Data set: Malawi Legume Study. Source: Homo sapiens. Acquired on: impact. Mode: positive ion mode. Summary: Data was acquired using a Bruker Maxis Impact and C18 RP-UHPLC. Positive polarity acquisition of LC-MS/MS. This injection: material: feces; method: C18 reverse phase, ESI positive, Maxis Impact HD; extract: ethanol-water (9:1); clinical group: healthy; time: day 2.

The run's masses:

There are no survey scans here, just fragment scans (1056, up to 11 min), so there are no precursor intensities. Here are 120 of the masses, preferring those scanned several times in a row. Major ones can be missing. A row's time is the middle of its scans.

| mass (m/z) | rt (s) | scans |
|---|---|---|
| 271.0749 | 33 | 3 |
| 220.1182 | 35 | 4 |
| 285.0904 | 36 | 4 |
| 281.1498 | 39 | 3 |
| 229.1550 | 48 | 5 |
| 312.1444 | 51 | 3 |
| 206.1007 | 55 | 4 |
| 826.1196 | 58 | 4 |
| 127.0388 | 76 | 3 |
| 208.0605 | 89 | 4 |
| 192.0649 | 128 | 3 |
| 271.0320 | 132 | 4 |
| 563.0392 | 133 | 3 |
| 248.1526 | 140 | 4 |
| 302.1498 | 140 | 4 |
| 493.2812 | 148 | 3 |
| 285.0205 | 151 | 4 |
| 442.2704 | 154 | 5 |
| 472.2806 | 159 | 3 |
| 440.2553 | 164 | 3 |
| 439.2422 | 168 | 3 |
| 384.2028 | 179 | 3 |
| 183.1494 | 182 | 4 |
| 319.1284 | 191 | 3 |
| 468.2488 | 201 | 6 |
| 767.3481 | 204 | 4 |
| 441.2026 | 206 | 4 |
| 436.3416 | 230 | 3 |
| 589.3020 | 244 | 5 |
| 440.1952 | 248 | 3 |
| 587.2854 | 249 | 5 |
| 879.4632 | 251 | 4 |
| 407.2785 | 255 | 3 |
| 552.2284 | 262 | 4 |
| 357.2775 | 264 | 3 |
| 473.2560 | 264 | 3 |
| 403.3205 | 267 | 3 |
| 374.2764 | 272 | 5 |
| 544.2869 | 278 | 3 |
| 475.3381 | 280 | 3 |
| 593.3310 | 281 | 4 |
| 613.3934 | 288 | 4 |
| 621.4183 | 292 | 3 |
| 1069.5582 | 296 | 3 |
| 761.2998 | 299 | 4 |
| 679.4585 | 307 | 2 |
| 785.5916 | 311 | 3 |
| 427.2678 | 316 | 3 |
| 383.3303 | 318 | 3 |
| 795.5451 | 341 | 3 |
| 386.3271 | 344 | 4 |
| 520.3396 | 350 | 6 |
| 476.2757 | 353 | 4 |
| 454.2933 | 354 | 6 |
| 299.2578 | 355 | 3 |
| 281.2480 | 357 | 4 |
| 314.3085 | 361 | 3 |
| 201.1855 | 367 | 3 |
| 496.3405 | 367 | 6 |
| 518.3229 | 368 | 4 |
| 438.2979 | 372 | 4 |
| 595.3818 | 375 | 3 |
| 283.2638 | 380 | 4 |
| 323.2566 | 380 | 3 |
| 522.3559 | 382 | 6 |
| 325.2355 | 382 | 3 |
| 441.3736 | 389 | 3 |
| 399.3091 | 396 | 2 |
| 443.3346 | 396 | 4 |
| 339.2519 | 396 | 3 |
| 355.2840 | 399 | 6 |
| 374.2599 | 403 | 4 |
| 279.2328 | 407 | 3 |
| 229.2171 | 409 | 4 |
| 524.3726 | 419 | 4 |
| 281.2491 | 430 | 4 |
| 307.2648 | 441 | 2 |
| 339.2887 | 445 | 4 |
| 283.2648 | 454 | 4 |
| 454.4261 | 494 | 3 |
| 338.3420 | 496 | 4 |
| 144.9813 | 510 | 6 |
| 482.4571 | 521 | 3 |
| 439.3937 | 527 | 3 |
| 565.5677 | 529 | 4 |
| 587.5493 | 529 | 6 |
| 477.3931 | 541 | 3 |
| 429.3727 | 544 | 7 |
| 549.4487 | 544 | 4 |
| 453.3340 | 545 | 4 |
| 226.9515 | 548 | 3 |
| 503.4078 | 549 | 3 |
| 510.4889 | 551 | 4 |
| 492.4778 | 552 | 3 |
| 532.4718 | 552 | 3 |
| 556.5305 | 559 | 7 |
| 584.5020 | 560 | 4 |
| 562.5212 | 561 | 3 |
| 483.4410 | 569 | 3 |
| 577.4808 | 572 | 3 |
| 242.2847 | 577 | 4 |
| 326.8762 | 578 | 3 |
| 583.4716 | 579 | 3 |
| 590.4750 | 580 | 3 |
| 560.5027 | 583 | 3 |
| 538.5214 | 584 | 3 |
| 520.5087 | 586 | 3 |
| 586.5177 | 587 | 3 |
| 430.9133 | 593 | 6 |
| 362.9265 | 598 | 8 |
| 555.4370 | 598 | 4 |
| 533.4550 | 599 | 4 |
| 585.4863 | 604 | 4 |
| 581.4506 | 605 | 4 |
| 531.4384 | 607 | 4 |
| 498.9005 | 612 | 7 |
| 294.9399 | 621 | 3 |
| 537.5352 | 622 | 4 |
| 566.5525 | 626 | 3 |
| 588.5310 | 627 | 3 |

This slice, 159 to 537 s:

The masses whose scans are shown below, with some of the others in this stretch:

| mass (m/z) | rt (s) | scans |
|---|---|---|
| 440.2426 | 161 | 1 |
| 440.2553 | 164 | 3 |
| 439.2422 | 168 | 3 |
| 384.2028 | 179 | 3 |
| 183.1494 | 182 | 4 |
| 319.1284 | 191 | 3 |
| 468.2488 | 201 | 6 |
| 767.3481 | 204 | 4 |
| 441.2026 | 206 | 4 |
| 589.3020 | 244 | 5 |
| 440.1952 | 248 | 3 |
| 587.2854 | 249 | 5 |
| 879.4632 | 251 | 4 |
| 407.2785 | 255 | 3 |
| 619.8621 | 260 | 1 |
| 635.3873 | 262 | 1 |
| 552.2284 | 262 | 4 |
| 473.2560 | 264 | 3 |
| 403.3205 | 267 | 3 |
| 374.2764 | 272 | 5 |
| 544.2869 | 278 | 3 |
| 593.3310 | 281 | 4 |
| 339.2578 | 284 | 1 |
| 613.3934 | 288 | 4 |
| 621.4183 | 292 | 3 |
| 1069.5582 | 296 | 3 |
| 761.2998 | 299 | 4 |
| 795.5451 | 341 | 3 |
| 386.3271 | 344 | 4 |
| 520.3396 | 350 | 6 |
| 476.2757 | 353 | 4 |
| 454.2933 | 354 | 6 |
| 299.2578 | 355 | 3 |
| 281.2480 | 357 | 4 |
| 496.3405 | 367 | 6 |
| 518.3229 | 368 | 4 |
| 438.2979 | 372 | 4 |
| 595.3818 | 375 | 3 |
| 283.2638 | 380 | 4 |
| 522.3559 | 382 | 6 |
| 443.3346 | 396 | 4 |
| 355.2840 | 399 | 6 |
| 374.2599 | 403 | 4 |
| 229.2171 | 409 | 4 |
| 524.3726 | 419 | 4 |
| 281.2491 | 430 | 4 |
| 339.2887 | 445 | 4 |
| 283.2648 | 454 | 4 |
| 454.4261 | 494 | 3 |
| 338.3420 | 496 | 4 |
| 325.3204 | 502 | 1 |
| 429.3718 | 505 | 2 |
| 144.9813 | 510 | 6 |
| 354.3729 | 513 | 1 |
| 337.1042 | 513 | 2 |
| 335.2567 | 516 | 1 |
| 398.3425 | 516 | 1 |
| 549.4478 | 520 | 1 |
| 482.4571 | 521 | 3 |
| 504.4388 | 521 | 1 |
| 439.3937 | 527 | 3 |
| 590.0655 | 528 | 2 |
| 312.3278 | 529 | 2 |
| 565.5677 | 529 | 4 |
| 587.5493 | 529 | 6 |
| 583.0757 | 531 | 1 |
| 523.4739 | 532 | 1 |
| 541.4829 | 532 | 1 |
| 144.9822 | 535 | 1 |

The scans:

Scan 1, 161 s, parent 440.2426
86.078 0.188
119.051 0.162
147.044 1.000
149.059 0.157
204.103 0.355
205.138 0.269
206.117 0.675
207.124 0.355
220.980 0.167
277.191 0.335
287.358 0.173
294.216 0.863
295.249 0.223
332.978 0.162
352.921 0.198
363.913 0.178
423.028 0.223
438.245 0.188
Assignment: Ion formula probably C26H34NO5+.

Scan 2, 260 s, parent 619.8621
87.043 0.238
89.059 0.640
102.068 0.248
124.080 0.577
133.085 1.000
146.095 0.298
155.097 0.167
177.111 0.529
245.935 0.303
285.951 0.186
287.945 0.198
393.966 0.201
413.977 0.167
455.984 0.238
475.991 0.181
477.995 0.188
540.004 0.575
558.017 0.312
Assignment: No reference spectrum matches. No formula scored well. Low-mass fragments fit 89.059 C4H9O2+, 87.043 C4H7O2+.

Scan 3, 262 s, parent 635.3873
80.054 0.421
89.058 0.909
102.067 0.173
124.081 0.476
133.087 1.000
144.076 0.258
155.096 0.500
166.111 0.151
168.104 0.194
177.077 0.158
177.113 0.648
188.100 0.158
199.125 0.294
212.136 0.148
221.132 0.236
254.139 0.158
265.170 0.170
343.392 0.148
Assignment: Ion formula probably C28H59O15+. A better scan would help confirm this. Much of the strong signal is not assigned to this ion.

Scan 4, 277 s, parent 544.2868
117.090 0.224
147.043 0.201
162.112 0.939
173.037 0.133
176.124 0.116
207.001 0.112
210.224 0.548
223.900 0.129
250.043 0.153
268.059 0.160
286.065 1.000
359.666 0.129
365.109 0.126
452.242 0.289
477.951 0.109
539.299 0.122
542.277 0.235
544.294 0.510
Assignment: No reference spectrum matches. Candidate ion formulas, none certain: C23H47NO11P+ 0.19.

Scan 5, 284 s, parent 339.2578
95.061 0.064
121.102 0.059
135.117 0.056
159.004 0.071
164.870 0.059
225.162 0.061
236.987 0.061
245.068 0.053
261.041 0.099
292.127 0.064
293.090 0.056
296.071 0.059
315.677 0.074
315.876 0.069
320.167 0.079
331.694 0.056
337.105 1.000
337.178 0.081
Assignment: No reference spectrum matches. No formula scored well. Low-mass fragments fit 121.102 C9H13+, 95.061 C5H7N2+.

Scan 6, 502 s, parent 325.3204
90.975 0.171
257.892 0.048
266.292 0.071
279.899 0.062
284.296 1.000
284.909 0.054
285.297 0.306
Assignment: Ion formula probably C20H41N2O+. A better scan would help confirm this.
Fragment ions:
m/z 284.296 C18H38NO+

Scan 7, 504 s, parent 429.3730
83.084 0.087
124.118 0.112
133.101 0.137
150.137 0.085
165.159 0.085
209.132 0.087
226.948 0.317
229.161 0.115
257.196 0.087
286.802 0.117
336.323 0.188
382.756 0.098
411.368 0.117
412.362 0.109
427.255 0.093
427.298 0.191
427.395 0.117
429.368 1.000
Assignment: Ion formula probably C29H49O2+.

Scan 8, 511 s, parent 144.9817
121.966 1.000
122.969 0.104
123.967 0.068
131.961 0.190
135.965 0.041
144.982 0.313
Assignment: Reads as inorganic or metal-containing ion.

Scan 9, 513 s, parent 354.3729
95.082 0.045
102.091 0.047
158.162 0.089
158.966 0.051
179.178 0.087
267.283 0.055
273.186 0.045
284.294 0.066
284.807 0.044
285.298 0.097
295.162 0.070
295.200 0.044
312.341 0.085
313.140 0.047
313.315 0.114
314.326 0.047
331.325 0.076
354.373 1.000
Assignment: Ion formula probably C23H48NO+. A better scan would help confirm this.

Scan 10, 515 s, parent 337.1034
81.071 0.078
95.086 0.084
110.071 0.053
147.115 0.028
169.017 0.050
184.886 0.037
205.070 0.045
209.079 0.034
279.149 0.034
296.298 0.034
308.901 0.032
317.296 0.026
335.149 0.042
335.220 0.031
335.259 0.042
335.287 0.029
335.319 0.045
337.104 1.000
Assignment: Ion formula probably C18H18NaO5+. A better scan would help confirm this.

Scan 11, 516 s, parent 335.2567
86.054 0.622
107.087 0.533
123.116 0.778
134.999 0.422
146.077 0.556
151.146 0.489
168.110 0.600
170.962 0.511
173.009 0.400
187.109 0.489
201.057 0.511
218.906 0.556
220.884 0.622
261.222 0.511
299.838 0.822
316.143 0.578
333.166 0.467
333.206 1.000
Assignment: Composition C21H35O3+; not identified further. A better scan would help confirm this. Much of the strong signal is not assigned to this ion.

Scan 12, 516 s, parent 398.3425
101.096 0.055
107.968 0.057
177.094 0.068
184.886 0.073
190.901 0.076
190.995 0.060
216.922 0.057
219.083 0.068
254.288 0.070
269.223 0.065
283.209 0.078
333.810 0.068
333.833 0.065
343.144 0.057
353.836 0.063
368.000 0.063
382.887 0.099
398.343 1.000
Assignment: Ion formula probably C27H44NO+. A better scan would help confirm this.

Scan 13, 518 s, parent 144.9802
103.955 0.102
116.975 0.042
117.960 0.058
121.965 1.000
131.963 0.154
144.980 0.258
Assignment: Reads as inorganic or metal-containing ion.

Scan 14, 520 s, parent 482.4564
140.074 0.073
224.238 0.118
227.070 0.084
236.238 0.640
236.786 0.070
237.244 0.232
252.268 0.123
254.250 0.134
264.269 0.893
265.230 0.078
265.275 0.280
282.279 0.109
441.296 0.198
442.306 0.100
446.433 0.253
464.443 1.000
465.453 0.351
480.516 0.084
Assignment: Fragments are those of a ceramide. Mass fits Cer 30:1;O2, C30H59NO3, as [M+H]+.
Fragment ions:
m/z 464.443 C30H58NO2+
m/z 446.433 C30H56NO+
m/z 282.279 C18H36NO+
m/z 264.269 C18H34N+
m/z 254.250 C16H32NO+
m/z 252.268 C17H34N+
m/z 236.238 C16H30N+
m/z 224.238 C15H30N+

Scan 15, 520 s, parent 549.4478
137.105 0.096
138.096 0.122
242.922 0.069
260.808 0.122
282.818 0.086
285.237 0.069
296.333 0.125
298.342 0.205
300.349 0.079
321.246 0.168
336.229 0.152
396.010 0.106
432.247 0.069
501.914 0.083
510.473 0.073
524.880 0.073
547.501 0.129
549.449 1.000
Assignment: Ion formula probably C32H62NaO5+. This ion alone may not settle the call.

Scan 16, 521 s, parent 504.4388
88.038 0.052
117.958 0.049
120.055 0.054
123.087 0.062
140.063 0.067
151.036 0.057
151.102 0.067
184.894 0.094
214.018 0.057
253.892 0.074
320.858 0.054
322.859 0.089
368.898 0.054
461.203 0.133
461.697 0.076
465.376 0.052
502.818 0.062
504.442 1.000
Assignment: Appears at about the same time as scan 14, and the two masses fit one molecule, C30H59NO3, as [M+H]+ there and [M+Na]+ here. The ion is then C30H59NNaO3+.

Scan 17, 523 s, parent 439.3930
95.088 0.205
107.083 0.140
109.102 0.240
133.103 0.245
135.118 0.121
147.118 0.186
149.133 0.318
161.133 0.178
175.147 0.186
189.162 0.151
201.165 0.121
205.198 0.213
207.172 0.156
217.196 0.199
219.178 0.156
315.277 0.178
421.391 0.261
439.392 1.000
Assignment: Ion formula probably C31H51O+.

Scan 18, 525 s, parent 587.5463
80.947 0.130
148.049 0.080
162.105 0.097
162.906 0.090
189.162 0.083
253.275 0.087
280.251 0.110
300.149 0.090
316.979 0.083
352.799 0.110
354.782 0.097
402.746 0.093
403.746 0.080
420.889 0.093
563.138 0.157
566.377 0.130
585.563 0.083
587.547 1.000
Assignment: Ion formula probably C36H72N2NaO2+. This ion alone may not settle the call.

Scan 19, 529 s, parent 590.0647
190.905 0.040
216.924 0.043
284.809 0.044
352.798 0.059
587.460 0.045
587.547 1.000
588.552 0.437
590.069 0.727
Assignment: Reads as inorganic or metal-containing ion.

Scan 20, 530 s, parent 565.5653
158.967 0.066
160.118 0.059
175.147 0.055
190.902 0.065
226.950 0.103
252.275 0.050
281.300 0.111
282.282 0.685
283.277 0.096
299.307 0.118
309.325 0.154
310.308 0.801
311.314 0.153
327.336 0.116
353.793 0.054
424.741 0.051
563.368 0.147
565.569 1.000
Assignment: Ion formula probably C36H73N2O2+.
Fragment ions:
m/z 565.569 precursor
m/z 327.336 C20H43N2O+
m/z 310.308 C20H40NO+
m/z 309.325 C20H41N2+
m/z 299.307 C18H39N2O+
m/z 283.277 C17H35N2O+
m/z 282.282 C18H36NO+
m/z 175.147 C13H19+
Candidates for C36H72N2O2 [M+H]+, with the chance of each:
N-[2-(hexadecanoylamino)ethyl]octadecanamide, CCCCCCCCCCCCCCCCCC(=O)NCCNC(=O)CCCCCCCCCCCCCCC, p=0.22
N-[4-(hexadecanoylamino)butyl]hexadecanamide, CCCCCCCCCCCCCCCC(=O)NCCCCNC(=O)CCCCCCCCCCCCCCC, p=0.08
not listed, p=0.70

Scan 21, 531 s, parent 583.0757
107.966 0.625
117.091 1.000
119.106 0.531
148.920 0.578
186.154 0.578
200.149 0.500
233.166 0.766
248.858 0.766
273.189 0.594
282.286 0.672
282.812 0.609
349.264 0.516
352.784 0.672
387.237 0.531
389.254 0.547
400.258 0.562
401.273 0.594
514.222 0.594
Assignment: Reads as inorganic or metal-containing ion. A better scan would help confirm this.

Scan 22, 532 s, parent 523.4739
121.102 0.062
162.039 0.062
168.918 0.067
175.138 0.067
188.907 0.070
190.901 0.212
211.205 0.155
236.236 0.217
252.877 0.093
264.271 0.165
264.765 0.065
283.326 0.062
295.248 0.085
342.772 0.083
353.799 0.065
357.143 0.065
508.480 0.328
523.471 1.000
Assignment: Composition C33H63O4+; not identified further. This ion alone may not settle the call.

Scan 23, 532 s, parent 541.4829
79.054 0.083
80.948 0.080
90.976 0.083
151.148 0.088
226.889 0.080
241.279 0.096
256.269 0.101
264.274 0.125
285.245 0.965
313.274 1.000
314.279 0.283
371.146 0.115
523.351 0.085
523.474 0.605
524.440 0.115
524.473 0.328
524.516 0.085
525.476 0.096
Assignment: Ion C33H65O5+, likely [M+H]+ of C33H64O5; structure open. Likely class: Glycerolipids.
Fragment ions:
m/z 523.474 C33H63O4+
m/z 313.274 C19H37O3+
m/z 285.245 C17H33O3+
m/z 151.148 C11H19+
m/z 79.054 C6H7+

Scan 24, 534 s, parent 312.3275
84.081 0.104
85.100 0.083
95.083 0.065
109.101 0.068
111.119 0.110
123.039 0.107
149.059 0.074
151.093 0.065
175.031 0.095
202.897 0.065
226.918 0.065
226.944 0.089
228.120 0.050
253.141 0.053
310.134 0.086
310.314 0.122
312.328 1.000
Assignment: Ion formula probably C20H42NO+. A better scan would help confirm this.

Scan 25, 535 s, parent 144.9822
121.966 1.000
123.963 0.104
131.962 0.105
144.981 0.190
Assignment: Reads as inorganic or metal-containing ion.

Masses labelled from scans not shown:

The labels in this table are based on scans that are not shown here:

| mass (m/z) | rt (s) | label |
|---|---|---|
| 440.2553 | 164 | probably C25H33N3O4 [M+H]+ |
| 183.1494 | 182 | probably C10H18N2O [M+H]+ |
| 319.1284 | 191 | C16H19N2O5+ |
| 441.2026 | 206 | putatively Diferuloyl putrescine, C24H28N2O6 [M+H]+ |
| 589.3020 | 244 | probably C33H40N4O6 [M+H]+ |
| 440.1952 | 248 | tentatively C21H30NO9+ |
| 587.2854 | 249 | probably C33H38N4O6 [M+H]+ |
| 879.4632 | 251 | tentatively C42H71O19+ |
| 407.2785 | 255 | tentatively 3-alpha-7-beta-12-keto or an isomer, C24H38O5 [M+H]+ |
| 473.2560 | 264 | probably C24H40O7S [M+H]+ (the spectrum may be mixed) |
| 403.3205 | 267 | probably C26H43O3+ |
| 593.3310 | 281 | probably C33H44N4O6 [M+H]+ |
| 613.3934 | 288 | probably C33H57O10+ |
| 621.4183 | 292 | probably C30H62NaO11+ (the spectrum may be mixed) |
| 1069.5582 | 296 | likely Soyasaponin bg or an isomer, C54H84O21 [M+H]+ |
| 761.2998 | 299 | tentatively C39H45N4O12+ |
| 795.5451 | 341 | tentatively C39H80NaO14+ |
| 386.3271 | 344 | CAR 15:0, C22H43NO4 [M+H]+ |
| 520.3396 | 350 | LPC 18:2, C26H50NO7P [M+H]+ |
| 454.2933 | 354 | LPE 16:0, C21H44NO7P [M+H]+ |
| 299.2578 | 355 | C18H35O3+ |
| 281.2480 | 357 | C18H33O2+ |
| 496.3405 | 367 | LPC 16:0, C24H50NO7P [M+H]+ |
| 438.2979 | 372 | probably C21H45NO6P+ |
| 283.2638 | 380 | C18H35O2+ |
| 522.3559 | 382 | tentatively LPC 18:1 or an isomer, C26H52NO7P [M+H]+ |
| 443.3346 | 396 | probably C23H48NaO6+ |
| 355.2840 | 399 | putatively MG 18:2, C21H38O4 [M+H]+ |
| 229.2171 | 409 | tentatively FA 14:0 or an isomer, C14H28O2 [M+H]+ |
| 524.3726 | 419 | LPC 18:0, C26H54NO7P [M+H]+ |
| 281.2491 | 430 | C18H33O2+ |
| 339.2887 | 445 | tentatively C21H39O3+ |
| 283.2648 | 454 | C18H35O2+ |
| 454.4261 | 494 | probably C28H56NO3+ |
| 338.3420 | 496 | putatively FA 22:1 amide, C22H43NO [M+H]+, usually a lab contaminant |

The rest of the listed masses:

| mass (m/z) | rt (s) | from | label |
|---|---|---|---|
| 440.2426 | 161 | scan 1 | tentatively C26H34NO5+ |
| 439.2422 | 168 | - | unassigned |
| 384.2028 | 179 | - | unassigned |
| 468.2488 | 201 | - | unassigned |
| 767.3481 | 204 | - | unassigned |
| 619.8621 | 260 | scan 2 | unassigned |
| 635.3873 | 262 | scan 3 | tentatively C28H59O15+ (the spectrum may be mixed) |
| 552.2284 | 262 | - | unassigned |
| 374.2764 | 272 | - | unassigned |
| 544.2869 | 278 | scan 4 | unassigned |
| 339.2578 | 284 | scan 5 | unassigned |
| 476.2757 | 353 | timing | probably [M+Na]+ of the molecule that gives 454.2933 (LPE 16:0) |
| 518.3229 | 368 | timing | probably [M+Na]+ of the molecule that gives 496.3405 (LPC 16:0) |
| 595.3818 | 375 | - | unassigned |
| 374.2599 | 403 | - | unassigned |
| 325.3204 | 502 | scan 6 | tentatively C20H41N2O+ |
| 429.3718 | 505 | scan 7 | tentatively C29H49O2+ |
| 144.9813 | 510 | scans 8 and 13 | probably an inorganic or metal-containing ion |
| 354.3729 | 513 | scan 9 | tentatively C23H48NO+ |
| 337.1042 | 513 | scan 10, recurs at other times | tentatively C18H18NaO5+ (perhaps background, or a peak's tail) |
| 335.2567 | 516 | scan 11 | probably C21H35O3+ (the spectrum may be mixed) |
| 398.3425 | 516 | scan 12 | tentatively C27H44NO+ |
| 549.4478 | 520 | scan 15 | tentatively C32H62NaO5+ |
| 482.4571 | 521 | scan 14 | Cer 30:1;O2, C30H59NO3 [M+H]+ |
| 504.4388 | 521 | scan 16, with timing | probably [M+Na]+ of the molecule that gives 482.4571 (Cer 30:1;O2) |
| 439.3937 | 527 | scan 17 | tentatively C31H51O+ |
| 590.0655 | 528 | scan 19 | probably an inorganic or metal-containing ion |
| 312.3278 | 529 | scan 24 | tentatively C20H42NO+ |
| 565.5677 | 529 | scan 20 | tentatively C36H73N2O2+ |
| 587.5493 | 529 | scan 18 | tentatively C36H72N2NaO2+ |
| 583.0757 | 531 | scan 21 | probably an inorganic or metal-containing ion |
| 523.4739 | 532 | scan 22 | probably C33H63O4+ |
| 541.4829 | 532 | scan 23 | probably C33H64O5 [M+H]+ |
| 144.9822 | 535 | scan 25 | probably an inorganic or metal-containing ion |

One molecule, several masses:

- At 354 s, 2 masses probably come from one molecule, LPE 16:0 (C21H44NO7P): 454.2933 [M+H]+ and 476.2757 [M+Na]+.
- At 367 s, 2 masses probably come from one molecule, LPC 16:0 (C24H50NO7P): 496.3405 [M+H]+ and 518.3229 [M+Na]+.
- At 521 s, 2 masses probably come from one molecule, Cer 30:1;O2 (C30H59NO3): 482.4571 [M+H]+ and 504.4388 [M+Na]+.